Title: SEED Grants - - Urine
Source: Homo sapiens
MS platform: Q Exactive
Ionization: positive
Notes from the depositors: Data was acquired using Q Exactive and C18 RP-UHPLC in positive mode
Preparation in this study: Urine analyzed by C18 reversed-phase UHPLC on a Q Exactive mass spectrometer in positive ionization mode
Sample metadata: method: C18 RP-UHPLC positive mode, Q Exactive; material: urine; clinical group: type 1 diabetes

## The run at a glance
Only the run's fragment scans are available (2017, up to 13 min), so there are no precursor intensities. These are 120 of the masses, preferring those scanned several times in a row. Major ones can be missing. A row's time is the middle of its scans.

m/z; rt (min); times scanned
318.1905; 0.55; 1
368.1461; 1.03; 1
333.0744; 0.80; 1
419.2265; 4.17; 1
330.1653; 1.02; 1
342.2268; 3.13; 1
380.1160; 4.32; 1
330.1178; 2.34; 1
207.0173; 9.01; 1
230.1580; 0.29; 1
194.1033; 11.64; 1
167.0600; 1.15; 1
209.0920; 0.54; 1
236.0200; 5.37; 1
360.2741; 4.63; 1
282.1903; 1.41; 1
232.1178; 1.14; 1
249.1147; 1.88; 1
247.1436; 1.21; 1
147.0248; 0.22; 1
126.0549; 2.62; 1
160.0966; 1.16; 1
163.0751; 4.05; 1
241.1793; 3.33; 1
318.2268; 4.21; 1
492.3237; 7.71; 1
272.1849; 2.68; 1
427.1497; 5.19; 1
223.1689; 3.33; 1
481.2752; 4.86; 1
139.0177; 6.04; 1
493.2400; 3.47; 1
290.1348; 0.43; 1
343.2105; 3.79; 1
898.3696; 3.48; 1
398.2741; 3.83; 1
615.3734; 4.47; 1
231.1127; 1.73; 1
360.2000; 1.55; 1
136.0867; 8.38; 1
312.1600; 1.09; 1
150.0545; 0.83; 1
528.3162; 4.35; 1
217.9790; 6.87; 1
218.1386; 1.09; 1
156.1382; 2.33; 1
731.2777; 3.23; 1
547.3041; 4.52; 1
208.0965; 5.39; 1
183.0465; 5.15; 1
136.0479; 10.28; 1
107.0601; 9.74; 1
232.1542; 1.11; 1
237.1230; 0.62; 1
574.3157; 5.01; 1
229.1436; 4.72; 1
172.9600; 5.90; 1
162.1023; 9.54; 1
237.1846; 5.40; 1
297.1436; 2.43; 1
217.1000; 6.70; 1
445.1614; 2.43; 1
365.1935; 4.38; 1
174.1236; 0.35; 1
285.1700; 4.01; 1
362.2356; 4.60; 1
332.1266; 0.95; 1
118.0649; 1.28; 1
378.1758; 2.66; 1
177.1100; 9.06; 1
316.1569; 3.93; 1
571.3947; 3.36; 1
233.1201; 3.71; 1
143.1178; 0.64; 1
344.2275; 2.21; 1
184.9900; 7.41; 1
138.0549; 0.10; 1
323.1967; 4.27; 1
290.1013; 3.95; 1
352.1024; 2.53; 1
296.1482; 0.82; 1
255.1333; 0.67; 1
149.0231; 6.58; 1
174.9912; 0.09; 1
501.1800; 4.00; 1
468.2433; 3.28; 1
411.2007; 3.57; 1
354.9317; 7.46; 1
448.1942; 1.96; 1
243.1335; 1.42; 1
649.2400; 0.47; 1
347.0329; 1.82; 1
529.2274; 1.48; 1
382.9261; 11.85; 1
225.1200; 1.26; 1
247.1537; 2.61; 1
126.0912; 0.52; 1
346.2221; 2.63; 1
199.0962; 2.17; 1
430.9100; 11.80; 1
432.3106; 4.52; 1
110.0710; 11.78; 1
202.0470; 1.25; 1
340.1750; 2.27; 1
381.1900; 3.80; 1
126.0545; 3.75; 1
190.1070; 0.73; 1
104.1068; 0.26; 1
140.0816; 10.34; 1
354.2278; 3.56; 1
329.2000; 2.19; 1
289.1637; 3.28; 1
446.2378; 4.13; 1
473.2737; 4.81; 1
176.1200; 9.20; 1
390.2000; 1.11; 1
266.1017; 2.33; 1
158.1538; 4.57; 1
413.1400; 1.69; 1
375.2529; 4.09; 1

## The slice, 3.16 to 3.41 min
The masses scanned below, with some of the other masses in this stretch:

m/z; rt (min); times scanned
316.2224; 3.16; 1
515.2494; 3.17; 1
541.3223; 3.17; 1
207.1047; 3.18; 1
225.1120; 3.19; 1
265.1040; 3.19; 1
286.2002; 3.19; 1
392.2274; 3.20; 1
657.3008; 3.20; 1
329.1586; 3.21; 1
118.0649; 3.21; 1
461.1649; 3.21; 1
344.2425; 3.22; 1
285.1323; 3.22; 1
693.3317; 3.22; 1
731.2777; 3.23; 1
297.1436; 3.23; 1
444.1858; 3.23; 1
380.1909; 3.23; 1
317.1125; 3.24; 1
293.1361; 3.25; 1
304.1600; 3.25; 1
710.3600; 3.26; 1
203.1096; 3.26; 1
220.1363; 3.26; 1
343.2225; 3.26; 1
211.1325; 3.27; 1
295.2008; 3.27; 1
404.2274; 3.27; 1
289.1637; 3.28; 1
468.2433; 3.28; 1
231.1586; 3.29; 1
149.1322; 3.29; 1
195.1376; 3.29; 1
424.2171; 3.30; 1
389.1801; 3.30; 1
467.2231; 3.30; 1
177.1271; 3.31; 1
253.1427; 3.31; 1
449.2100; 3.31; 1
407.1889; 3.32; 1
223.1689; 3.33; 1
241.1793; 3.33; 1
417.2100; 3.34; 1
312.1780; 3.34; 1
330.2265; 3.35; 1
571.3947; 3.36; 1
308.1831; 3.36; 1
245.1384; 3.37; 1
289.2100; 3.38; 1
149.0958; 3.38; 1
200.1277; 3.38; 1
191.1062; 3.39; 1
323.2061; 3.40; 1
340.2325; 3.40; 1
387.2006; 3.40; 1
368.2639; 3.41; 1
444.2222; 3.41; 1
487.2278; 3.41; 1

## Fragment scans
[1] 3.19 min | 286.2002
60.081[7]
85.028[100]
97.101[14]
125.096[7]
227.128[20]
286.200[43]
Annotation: Composition C15H28NO4+; not identified further. Estimated probability 1.00. Class: Fatty Acyls.
Peaks:
- 286.200 C15H28NO4+ (precursor)
- 227.128 C12H19O4+ (loss of C3H9N)
- 125.096 C8H13O+
- 97.101 C7H13+
- 85.028 C4H5O2+
- 60.081 C3H10N+

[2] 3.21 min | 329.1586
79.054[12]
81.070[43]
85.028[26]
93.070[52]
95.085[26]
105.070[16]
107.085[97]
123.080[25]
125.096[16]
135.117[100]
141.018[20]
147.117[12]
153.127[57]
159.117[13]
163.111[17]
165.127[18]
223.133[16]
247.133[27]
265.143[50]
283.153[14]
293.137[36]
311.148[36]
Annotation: Composition C16H25O7+; not identified further. Estimated probability 0.98.
Peaks:
- 311.148 C16H23O6+ (loss of H2O)
- 293.137 C16H21O5+ (loss of 2 H2O)
- 283.153 C15H23O5+ (loss of CH2O2)
- 265.143 C15H21O4+ (loss of CH2O2 + H2O)
- 247.133 C15H19O3+
- 223.133 C13H19O3+
- 165.127 C11H17O+
- 163.111 C11H15O+
- 159.117 C12H15+
- 153.127 C10H17O+
- 147.117 C11H15+
- 141.018 C6H5O4+
- 135.117 C10H15+
- 125.096 C8H13O+
- 123.080 C8H11O+
- 107.085 C8H11+
- 105.070 C8H9+
- 95.085 C7H11+
- 93.070 C7H9+
- 85.028 C4H5O2+
- 81.070 C6H9+
- 79.054 C6H7+

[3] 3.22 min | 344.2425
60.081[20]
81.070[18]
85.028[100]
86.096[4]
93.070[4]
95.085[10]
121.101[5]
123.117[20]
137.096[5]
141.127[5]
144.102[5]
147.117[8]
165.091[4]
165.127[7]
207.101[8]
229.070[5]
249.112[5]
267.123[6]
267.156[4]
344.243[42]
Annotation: acylcarnitine; CAR 11:1;O; C18H33NO5; [M+H]+.
Peaks:
- 344.243 C18H34NO5+ (precursor)
- 165.127 C11H17O+
- 165.091 C10H13O2+
- 147.117 C11H15+
- 144.102 C7H14NO2+
- 141.127 C9H17O+
- 137.096 C9H13O+
- 123.117 C9H15+
- 121.101 C9H13+
- 95.085 C7H11+
- 93.070 C7H9+
- 86.096 C5H12N+
- 85.028 C4H5O2+
- 81.070 C6H9+
- 60.081 C3H10N+

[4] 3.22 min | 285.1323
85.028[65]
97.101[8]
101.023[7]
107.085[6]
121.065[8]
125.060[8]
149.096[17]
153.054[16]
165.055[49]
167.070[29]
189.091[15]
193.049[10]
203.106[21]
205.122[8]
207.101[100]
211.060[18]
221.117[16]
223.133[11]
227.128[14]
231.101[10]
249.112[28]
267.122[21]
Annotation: C14H21O6+; most likely C14H20O6 as [M+H]+. No structure assigned. Estimated probability 0.99.
Peaks:
- 267.122 C14H19O5+ (loss of H2O)
- 249.112 C14H17O4+ (loss of 2 H2O)
- 231.101 C14H15O3+ (loss of 3 H2O)
- 227.128 C12H19O4+ (loss of C2H2O2)
- 223.133 C13H19O3+ (loss of CH2O3)
- 221.117 C13H17O3+ (loss of CH2O2 + H2O)
- 211.060 C10H11O5+ (loss of C4H10O)
- 207.101 C12H15O3+ (loss of C2H6O3)
- 205.122 C13H17O2+ (loss of CH4O4)
- 203.106 C13H15O2+
- 189.091 C12H13O2+
- 167.070 C9H11O3+
- 165.055 C9H9O3+
- 153.054 C8H9O3+
- 149.096 C10H13O+
- 125.060 C7H9O2+
- 121.065 C8H9O+
- 107.085 C8H11+
- 101.023 C4H5O3+
- 97.101 C7H13+
- 85.028 C4H5O2+
Structure candidates for C14H20O6 [M+H]+, most likely first:
- Cc1c(CCCC(C)O)oc(CCC(=O)O)c1C(=O)O 0.21
- none of these 0.79

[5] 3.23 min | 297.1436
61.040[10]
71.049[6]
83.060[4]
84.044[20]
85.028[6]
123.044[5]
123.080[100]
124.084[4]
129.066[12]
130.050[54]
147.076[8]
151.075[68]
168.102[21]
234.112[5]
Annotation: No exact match. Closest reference: a known compound, CC=CC=CC(=O)NC(CCC(N)=O)C(=O)O ([M+H]+ 241.1183), shifted by +56.0262 (+C3H4O). That gives C14H20N2O5 ([M+H]+). The formula is firmer than the structure.
Peaks:
- 168.102 C9H14NO2+
- 151.075 C9H11O2+
- 147.076 C5H11N2O3+
- 130.050 C5H8NO3+
- 129.066 C5H9N2O2+
- 123.080 C8H11O+
- 123.044 C7H7O2+
- 85.028 C4H5O2+
- 84.044 C4H6NO+
- 83.060 C4H7N2+
- 71.049 C4H7O+

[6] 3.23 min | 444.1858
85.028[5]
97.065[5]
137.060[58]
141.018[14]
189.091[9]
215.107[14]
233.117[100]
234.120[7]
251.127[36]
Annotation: C20H30NO10+; most likely C20H26O10 as [M+NH4]+. No structure assigned. Estimated probability 0.97. Class: Organooxygen compounds.
Peaks:
- 251.127 C14H19O4+
- 233.117 C14H17O3+
- 215.107 C14H15O2+
- 189.091 C12H13O2+
- 141.018 C6H5O4+
- 137.060 C8H9O2+
- 97.065 C6H9O+
- 85.028 C4H5O2+
Structure candidates for C20H26O10 [M+NH4]+, most likely first:
- delta-CEHC glucuronide, Cc1cc(OC2OC(C(=O)O)C(O)C(O)C2O)cc2c1OC(C)(CCC(=O)O)CC2 0.14
- none of these 0.86

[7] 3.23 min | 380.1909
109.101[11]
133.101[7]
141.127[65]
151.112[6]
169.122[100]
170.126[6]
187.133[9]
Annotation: C16H30NO9+; most likely C16H26O9 as [M+NH4]+. No structure assigned. Estimated probability 0.99.
Peaks:
- 187.133 C10H19O3+
- 169.122 C10H17O2+
- 151.112 C10H15O+
- 141.127 C9H17O+
- 133.101 C10H13+
- 109.101 C8H13+

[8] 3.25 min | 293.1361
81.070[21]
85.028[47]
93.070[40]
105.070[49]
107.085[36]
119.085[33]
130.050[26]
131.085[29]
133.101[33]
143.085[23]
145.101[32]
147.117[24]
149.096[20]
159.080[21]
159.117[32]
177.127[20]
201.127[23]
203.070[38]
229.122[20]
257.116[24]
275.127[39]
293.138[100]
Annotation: Tentative composition C16H21O5+. Estimated probability 0.79.
Peaks:
- 293.138 C16H21O5+ (precursor)
- 275.127 C16H19O4+ (loss of H2O)
- 257.116 C16H17O3+ (loss of 2 H2O)
- 229.122 C15H17O2+ (loss of CH2O2 + H2O)
- 203.070 C12H11O3+ (loss of C4H10O2)
- 201.127 C14H17O+ (loss of C2H4O4)
- 177.127 C12H17O+
- 159.117 C12H15+
- 159.080 C11H11O+
- 149.096 C10H13O+
- 147.117 C11H15+
- 145.101 C11H13+
- 143.085 C11H11+
- 133.101 C10H13+
- 131.085 C10H11+
- 119.085 C9H11+
- 107.085 C8H11+
- 105.070 C8H9+
- 93.070 C7H9+
- 85.028 C4H5O2+
- 81.070 C6H9+

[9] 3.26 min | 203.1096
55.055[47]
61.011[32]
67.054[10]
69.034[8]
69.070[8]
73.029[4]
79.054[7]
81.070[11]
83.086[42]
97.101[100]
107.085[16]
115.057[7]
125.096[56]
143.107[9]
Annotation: Composition C10H19O2S+; not identified further. Estimated probability 0.98.
Peaks:
- 143.107 C8H15O2+ (loss of C2H4S)
- 125.096 C8H13O+ (loss of C2H6OS)
- 115.057 C6H11S+ (loss of C4H8O2)
- 107.085 C8H11+
- 97.101 C7H13+
- 83.086 C6H11+
- 81.070 C6H9+
- 79.054 C6H7+
- 73.029 C3H5O2+
- 69.070 C5H9+
- 69.034 C4H5O+
- 67.054 C5H7+
- 61.011 C2H5S+
- 55.055 C4H7+

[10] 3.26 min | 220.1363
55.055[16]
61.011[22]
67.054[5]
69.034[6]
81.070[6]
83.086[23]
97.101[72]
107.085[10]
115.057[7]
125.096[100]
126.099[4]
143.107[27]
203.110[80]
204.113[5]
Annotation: Composition C10H22NO2S+; not identified further. Estimated probability 0.96. Class: Lactones.
Peaks:
- 203.110 C10H19O2S+ (loss of NH3)
- 143.107 C8H15O2+ (loss of C2H7NS)
- 125.096 C8H13O+
- 115.057 C6H11S+
- 107.085 C8H11+
- 97.101 C7H13+
- 83.086 C6H11+
- 81.070 C6H9+
- 69.034 C4H5O+
- 67.054 C5H7+
- 61.011 C2H5S+
- 55.055 C4H7+

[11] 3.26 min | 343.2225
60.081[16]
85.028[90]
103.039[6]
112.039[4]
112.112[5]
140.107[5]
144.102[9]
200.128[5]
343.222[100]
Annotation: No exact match. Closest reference: CAR 8:1 ([M+H]+ 286.2013), shifted by +57.0215 (+C2H3NO). So [M+H]+ of C17H30N2O5. Treat the relationship as a lead only.
Peaks:
- 343.222 C17H31N2O5+ (precursor)
- 200.128 C10H18NO3+
- 144.102 C7H14NO2+
- 112.039 C5H6NO2+
- 85.028 C4H5O2+
- 60.081 C3H10N+

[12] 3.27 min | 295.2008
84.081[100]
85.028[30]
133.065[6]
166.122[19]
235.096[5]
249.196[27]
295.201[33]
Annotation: Composition C16H27N2O3+; not identified further. Estimated probability 0.99.
Peaks:
- 295.201 C16H27N2O3+ (precursor)
- 249.196 C15H25N2O+ (loss of CH2O2)
- 166.122 C10H16NO+
- 133.065 C9H9O+
- 85.028 C4H5O2+
- 84.081 C5H10N+

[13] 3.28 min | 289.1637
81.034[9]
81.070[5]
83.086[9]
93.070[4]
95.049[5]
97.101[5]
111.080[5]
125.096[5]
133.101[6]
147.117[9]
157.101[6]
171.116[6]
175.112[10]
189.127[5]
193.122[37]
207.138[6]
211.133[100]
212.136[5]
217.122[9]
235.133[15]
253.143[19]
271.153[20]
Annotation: C14H25O6+; most likely C14H24O6 as [M+H]+. No structure assigned. Estimated probability 0.82.
Peaks:
- 271.153 C14H23O5+ (loss of H2O)
- 253.143 C14H21O4+ (loss of 2 H2O)
- 235.133 C14H19O3+ (loss of 3 H2O)
- 217.122 C14H17O2+
- 211.133 C12H19O3+ (loss of C2H6O3)
- 207.138 C13H19O2+
- 193.122 C12H17O2+
- 189.127 C13H17O+
- 175.112 C12H15O+
- 171.116 C13H15+
- 157.101 C12H13+
- 147.117 C11H15+
- 133.101 C10H13+
- 125.096 C8H13O+
- 111.080 C7H11O+
- 97.101 C7H13+
- 95.049 C6H7O+
- 93.070 C7H9+
- 83.086 C6H11+
- 81.070 C6H9+
- 81.034 C5H5O+

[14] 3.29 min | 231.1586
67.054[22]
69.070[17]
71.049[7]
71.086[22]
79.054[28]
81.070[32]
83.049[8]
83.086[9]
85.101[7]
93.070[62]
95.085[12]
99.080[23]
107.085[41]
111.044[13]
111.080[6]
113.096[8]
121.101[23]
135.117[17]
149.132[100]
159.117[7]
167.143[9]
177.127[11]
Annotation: Composition C12H23O4+; not identified further. Estimated probability 1.00. Class: Fatty Acyls.
Peaks:
- 177.127 C12H17O+ (loss of 3 H2O)
- 167.143 C11H19O+ (loss of CH2O2 + H2O)
- 159.117 C12H15+
- 149.132 C11H17+
- 135.117 C10H15+
- 121.101 C9H13+
- 113.096 C7H13O+
- 111.080 C7H11O+
- 111.044 C6H7O2+
- 107.085 C8H11+
- 99.080 C6H11O+
- 95.085 C7H11+
- 93.070 C7H9+
- 85.101 C6H13+
- 83.086 C6H11+
- 83.049 C5H7O+
- 81.070 C6H9+
- 79.054 C6H7+
- 71.086 C5H11+
- 71.049 C4H7O+
- 69.070 C5H9+
- 67.054 C5H7+

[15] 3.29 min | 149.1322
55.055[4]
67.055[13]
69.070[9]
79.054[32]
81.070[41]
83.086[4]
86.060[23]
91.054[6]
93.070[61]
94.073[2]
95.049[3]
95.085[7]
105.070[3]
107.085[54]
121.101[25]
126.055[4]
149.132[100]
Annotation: Composition C11H17+; not identified further. Estimated probability 1.00.
Peaks:
- 149.132 C11H17+ (precursor)
- 121.101 C9H13+ (loss of C2H4)
- 107.085 C8H11+ (loss of C3H6)
- 105.070 C8H9+ (loss of C3H8)
- 95.085 C7H11+ (loss of C4H6)
- 93.070 C7H9+ (loss of C4H8)
- 91.054 C7H7+ (loss of C4H10)
- 83.086 C6H11+ (loss of C5H6)
- 81.070 C6H9+ (loss of C5H8)
- 79.054 C6H7+ (loss of C5H10)
- 69.070 C5H9+ (loss of C6H8)
- 67.055 C5H7+ (loss of C6H10)
- 55.055 C4H7+ (loss of C7H10)

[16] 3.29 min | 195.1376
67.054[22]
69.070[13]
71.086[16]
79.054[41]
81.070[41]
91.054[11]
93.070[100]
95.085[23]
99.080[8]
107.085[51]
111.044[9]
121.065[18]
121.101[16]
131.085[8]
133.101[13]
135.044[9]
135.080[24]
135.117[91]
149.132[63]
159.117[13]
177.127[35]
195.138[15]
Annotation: Composition C12H19O2+; not identified further. Estimated probability 1.00.
Peaks:
- 195.138 C12H19O2+ (precursor)
- 177.127 C12H17O+ (loss of H2O)
- 159.117 C12H15+ (loss of 2 H2O)
- 149.132 C11H17+ (loss of CH2O2)
- 135.117 C10H15+ (loss of C2H4O2)
- 135.080 C9H11O+ (loss of C3H8O)
- 133.101 C10H13+ (loss of C2H6O2)
- 131.085 C10H11+
- 121.101 C9H13+ (loss of C3H6O2)
- 121.065 C8H9O+ (loss of C4H10O)
- 111.044 C6H7O2+ (loss of C6H12)
- 107.085 C8H11+ (loss of C4H8O2)
- 99.080 C6H11O+ (loss of C6H8O)
- 95.085 C7H11+
- 93.070 C7H9+
- 91.054 C7H7+
- 81.070 C6H9+
- 79.054 C6H7+
- 71.086 C5H11+
- 69.070 C5H9+
- 67.054 C5H7+

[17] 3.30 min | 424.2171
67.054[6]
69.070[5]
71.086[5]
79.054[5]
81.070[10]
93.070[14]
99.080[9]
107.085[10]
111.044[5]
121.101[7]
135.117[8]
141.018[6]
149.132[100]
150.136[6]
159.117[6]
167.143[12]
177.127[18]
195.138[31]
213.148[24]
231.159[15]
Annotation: C18H34NO10+; most likely C18H30O10 as [M+NH4]+. No structure assigned. Estimated probability 1.00.
Peaks:
- 231.159 C12H23O4+
- 213.148 C12H21O3+
- 195.138 C12H19O2+
- 177.127 C12H17O+
- 167.143 C11H19O+
- 159.117 C12H15+
- 149.132 C11H17+
- 141.018 C6H5O4+
- 135.117 C10H15+
- 121.101 C9H13+
- 111.044 C6H7O2+
- 107.085 C8H11+
- 99.080 C6H11O+
- 93.070 C7H9+
- 81.070 C6H9+
- 79.054 C6H7+
- 71.086 C5H11+
- 69.070 C5H9+
- 67.054 C5H7+

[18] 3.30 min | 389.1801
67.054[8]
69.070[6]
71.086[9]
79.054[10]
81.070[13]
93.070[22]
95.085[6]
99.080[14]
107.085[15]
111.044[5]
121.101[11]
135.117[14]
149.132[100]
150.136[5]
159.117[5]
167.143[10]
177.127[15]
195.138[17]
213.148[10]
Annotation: Appears at about the same time as scan 17, and the two masses fit one molecule, C18H30O10, as [M+NH4]+ there and [M+H-H2O]+ here. That would make the ion C18H29O9+.
Peaks:
- 213.148 C12H21O3+
- 195.138 C12H19O2+
- 177.127 C12H17O+
- 167.143 C11H19O+
- 159.117 C12H15+
- 149.132 C11H17+
- 135.117 C10H15+
- 121.101 C9H13+
- 111.044 C6H7O2+
- 107.085 C8H11+
- 99.080 C6H11O+
- 95.085 C7H11+
- 93.070 C7H9+
- 81.070 C6H9+
- 79.054 C6H7+
- 71.086 C5H11+
- 69.070 C5H9+
- 67.054 C5H7+

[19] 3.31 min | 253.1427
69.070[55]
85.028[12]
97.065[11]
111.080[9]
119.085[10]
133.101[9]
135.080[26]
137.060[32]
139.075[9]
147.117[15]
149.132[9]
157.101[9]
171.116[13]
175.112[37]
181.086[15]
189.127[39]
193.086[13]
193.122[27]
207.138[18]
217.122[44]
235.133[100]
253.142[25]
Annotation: Comes out with scan 13, and together they fit one molecule, C14H24O6, as [M+H]+ there and [M+H-2H2O]+ here. That would make the ion C14H21O4+.
Peaks:
- 253.142 C14H21O4+ (precursor)
- 235.133 C14H19O3+ (loss of H2O)
- 217.122 C14H17O2+ (loss of 2 H2O)
- 207.138 C13H19O2+ (loss of CH2O2)
- 193.122 C12H17O2+ (loss of C2H4O2)
- 193.086 C11H13O3+ (loss of C3H8O)
- 189.127 C13H17O+ (loss of CH2O2 + H2O)
- 181.086 C10H13O3+ (loss of C4H8O)
- 175.112 C12H15O+ (loss of C2H6O3)
- 171.116 C13H15+
- 157.101 C12H13+
- 149.132 C11H17+
- 147.117 C11H15+
- 139.075 C8H11O2+
- 137.060 C8H9O2+
- 135.080 C9H11O+
- 133.101 C10H13+
- 119.085 C9H11+
- 111.080 C7H11O+
- 97.065 C6H9O+
- 85.028 C4H5O2+
- 69.070 C5H9+

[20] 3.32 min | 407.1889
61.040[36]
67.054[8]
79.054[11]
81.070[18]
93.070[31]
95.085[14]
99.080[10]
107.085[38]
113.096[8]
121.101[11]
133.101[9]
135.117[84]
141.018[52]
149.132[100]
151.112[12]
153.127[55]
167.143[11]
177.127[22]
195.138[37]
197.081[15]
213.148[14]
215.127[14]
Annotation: C18H31O10+; most likely C18H30O10 as [M+H]+. No structure assigned. Estimated probability 0.93.
Peaks:
- 215.127 C11H19O4+
- 213.148 C12H21O3+
- 197.081 C10H13O4+
- 195.138 C12H19O2+
- 177.127 C12H17O+
- 167.143 C11H19O+
- 153.127 C10H17O+
- 151.112 C10H15O+
- 149.132 C11H17+
- 141.018 C6H5O4+
- 135.117 C10H15+
- 133.101 C10H13+
- 121.101 C9H13+
- 113.096 C7H13O+
- 107.085 C8H11+
- 99.080 C6H11O+
- 95.085 C7H11+
- 93.070 C7H9+
- 81.070 C6H9+
- 79.054 C6H7+
- 67.054 C5H7+

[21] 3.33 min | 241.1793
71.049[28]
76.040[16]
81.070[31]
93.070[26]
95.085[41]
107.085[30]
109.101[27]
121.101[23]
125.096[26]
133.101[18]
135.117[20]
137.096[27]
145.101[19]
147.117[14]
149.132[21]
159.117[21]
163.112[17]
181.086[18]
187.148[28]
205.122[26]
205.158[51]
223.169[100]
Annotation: C14H25O3+; most likely C14H24O3 as [M+H]+. No structure assigned. Estimated probability 0.75.
Peaks:
- 223.169 C14H23O2+ (loss of H2O)
- 205.158 C14H21O+ (loss of 2 H2O)
- 187.148 C14H19+ (loss of 3 H2O)
- 163.112 C11H15O+
- 159.117 C12H15+
- 149.132 C11H17+ (loss of C3H8O3)
- 147.117 C11H15+
- 145.101 C11H13+
- 137.096 C9H13O+
- 135.117 C10H15+
- 125.096 C8H13O+
- 121.101 C9H13+
- 109.101 C8H13+
- 107.085 C8H11+
- 95.085 C7H11+
- 93.070 C7H9+
- 81.070 C6H9+
- 71.049 C4H7O+

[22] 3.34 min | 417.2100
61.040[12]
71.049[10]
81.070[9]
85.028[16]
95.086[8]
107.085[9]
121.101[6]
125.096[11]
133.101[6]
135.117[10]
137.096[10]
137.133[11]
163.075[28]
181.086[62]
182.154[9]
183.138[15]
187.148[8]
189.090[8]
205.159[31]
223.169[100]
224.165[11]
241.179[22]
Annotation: C20H33O9+; most likely C20H32O9 as [M+H]+. No structure assigned. Estimated probability 0.74.
Peaks:
- 241.179 C14H25O3+
- 223.169 C14H23O2+
- 205.159 C14H21O+
- 189.090 C12H13O2+
- 187.148 C14H19+
- 183.138 C11H19O2+
- 181.086 C10H13O3+
- 163.075 C10H11O2+
- 137.133 C10H17+
- 137.096 C9H13O+
- 135.117 C10H15+
- 133.101 C10H13+
- 125.096 C8H13O+
- 121.101 C9H13+
- 107.085 C8H11+
- 95.086 C7H11+
- 85.028 C4H5O2+
- 81.070 C6H9+
- 71.049 C4H7O+

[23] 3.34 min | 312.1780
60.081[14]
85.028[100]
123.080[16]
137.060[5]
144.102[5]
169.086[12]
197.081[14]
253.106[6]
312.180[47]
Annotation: Tentative composition C16H26NO5+. Estimated probability 0.74.
Peaks:
- 312.180 C16H26NO5+ (precursor)
- 253.106 C13H17O5+ (loss of C3H9N)
- 197.081 C10H13O4+
- 169.086 C9H13O3+
- 144.102 C7H14NO2+
- 137.060 C8H9O2+
- 123.080 C8H11O+
- 85.028 C4H5O2+
- 60.081 C3H10N+

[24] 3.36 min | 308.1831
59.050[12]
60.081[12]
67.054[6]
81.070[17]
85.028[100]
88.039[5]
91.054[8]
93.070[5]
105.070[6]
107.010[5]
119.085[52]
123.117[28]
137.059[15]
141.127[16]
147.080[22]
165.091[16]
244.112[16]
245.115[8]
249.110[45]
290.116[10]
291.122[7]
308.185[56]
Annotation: C17H26NO4+; most likely C17H25NO4 as [M+H]+. No structure assigned. Estimated probability 0.73.
Peaks:
- 308.185 C17H26NO4+ (precursor)
- 165.091 C10H13O2+
- 147.080 C10H11O+
- 141.127 C9H17O+
- 137.059 C8H9O2+
- 123.117 C9H15+
- 119.085 C9H11+
- 105.070 C8H9+
- 93.070 C7H9+
- 91.054 C7H7+
- 88.039 C3H6NO2+
- 85.028 C4H5O2+
- 81.070 C6H9+
- 67.054 C5H7+
- 60.081 C3H10N+
- 59.050 C3H7O+

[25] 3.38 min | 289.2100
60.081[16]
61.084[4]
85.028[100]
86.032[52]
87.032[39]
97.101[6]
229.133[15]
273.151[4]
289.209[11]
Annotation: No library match. Formula: undetermined. By mass alone: 85.028 C4H5O2+, 60.081 C3H10N+. Often a marker: 85.028 (the acylcarnitine marker); isomers are possible.

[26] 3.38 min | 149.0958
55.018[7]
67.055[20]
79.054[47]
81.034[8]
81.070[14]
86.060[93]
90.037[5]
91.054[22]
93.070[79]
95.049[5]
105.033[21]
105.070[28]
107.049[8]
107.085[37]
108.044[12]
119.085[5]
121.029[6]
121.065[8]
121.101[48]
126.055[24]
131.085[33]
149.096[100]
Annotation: Composition C10H13O+; not identified further. Estimated probability 1.00.
Peaks:
- 149.096 C10H13O+ (precursor)
- 131.085 C10H11+ (loss of H2O)
- 121.101 C9H13+ (loss of CO)
- 121.065 C8H9O+ (loss of C2H4)
- 119.085 C9H11+ (loss of CH2O)
- 107.085 C8H11+ (loss of C2H2O)
- 107.049 C7H7O+ (loss of C3H6)
- 105.070 C8H9+ (loss of C2H4O)
- 105.033 C7H5O+ (loss of C3H8)
- 95.049 C6H7O+ (loss of C4H6)
- 93.070 C7H9+ (loss of C3H4O)
- 91.054 C7H7+ (loss of C3H6O)
- 81.070 C6H9+ (loss of C4H4O)
- 81.034 C5H5O+ (loss of C5H8)
- 79.054 C6H7+ (loss of C4H6O)
- 67.055 C5H7+ (loss of C5H6O)
- 55.018 C3H3O+ (loss of C7H10)

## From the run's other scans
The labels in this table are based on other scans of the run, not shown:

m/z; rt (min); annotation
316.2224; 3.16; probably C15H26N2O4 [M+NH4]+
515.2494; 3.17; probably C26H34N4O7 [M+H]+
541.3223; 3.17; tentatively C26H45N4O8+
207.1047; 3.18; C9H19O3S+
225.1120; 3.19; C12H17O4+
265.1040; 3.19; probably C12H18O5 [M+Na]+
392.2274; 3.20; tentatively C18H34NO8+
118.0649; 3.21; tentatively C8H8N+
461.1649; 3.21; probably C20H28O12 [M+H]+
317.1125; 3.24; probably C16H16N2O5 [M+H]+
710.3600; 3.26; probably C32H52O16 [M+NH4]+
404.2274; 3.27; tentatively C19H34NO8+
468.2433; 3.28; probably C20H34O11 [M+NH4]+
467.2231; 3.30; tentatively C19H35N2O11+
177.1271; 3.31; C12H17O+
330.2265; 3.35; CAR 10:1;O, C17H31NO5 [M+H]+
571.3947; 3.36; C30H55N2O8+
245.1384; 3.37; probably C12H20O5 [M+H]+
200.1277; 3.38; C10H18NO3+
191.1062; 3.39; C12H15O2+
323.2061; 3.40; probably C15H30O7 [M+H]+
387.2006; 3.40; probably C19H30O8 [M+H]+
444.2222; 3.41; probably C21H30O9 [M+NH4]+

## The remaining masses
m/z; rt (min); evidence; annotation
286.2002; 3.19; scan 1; C15H28NO4+
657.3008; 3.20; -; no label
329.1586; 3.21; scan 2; C16H25O7+
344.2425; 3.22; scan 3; CAR 11:1;O, C18H33NO5 [M+H]+
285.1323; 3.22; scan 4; probably C14H20O6 [M+H]+
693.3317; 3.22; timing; probably [M+H]+ of the molecule that gives 710.3600 (C32H52O16)
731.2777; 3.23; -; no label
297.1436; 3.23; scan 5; probably C14H20N2O5 [M+H]+
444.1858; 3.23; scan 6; probably C20H26O10 [M+NH4]+
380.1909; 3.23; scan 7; probably C16H26O9 [M+NH4]+
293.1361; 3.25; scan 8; tentatively C16H21O5+
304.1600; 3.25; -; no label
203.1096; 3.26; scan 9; C10H19O2S+
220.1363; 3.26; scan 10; C10H22NO2S+
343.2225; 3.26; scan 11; probably C17H30N2O5 [M+H]+
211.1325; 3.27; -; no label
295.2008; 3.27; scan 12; C16H27N2O3+
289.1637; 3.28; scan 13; probably C14H24O6 [M+H]+
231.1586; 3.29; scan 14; C12H23O4+
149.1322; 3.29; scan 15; C11H17+
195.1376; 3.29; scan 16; C12H19O2+
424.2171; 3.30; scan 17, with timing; probably [M+NH4]+ of the molecule that gives 407.1889 (C18H30O10)
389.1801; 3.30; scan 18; C18H29O9+
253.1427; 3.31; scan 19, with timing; probably [M+H-2H2O]+ of the molecule that gives 289.1637 (C14H24O6)
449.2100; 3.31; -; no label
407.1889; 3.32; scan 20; probably C18H30O10 [M+H]+
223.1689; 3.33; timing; probably [M+H-H2O]+ of the molecule that gives 241.1793 (C14H24O3)
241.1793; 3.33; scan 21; probably C14H24O3 [M+H]+
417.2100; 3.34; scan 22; probably C20H32O9 [M+H]+
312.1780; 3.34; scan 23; tentatively C16H26NO5+
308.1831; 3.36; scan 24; probably C17H25NO4 [M+H]+
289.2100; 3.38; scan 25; no label
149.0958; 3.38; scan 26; C10H13O+
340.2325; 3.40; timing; probably [M+NH4]+ of the molecule that gives 323.2061 (C15H30O7)
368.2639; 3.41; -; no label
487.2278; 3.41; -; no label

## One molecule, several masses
- At 3.26 min, 2 masses probably come from one molecule, C32H52O16: 710.3600 [M+NH4]+ and 693.3317 [M+H]+.
- At 3.28 min, 2 masses probably come from one molecule, C14H24O6: 289.1637 [M+H]+ and 253.1427 [M+H-2H2O]+.
- At 3.32 min, 2 masses probably come from one molecule, C18H30O10: 407.1889 [M+H]+ and 424.2171 [M+NH4]+.
- At 3.33 min, 2 masses probably come from one molecule, C14H24O3: 241.1793 [M+H]+ and 223.1689 [M+H-H2O]+.
- At 3.40 min, 2 masses probably come from one molecule, C15H30O7: 323.2061 [M+H]+ and 340.2325 [M+NH4]+.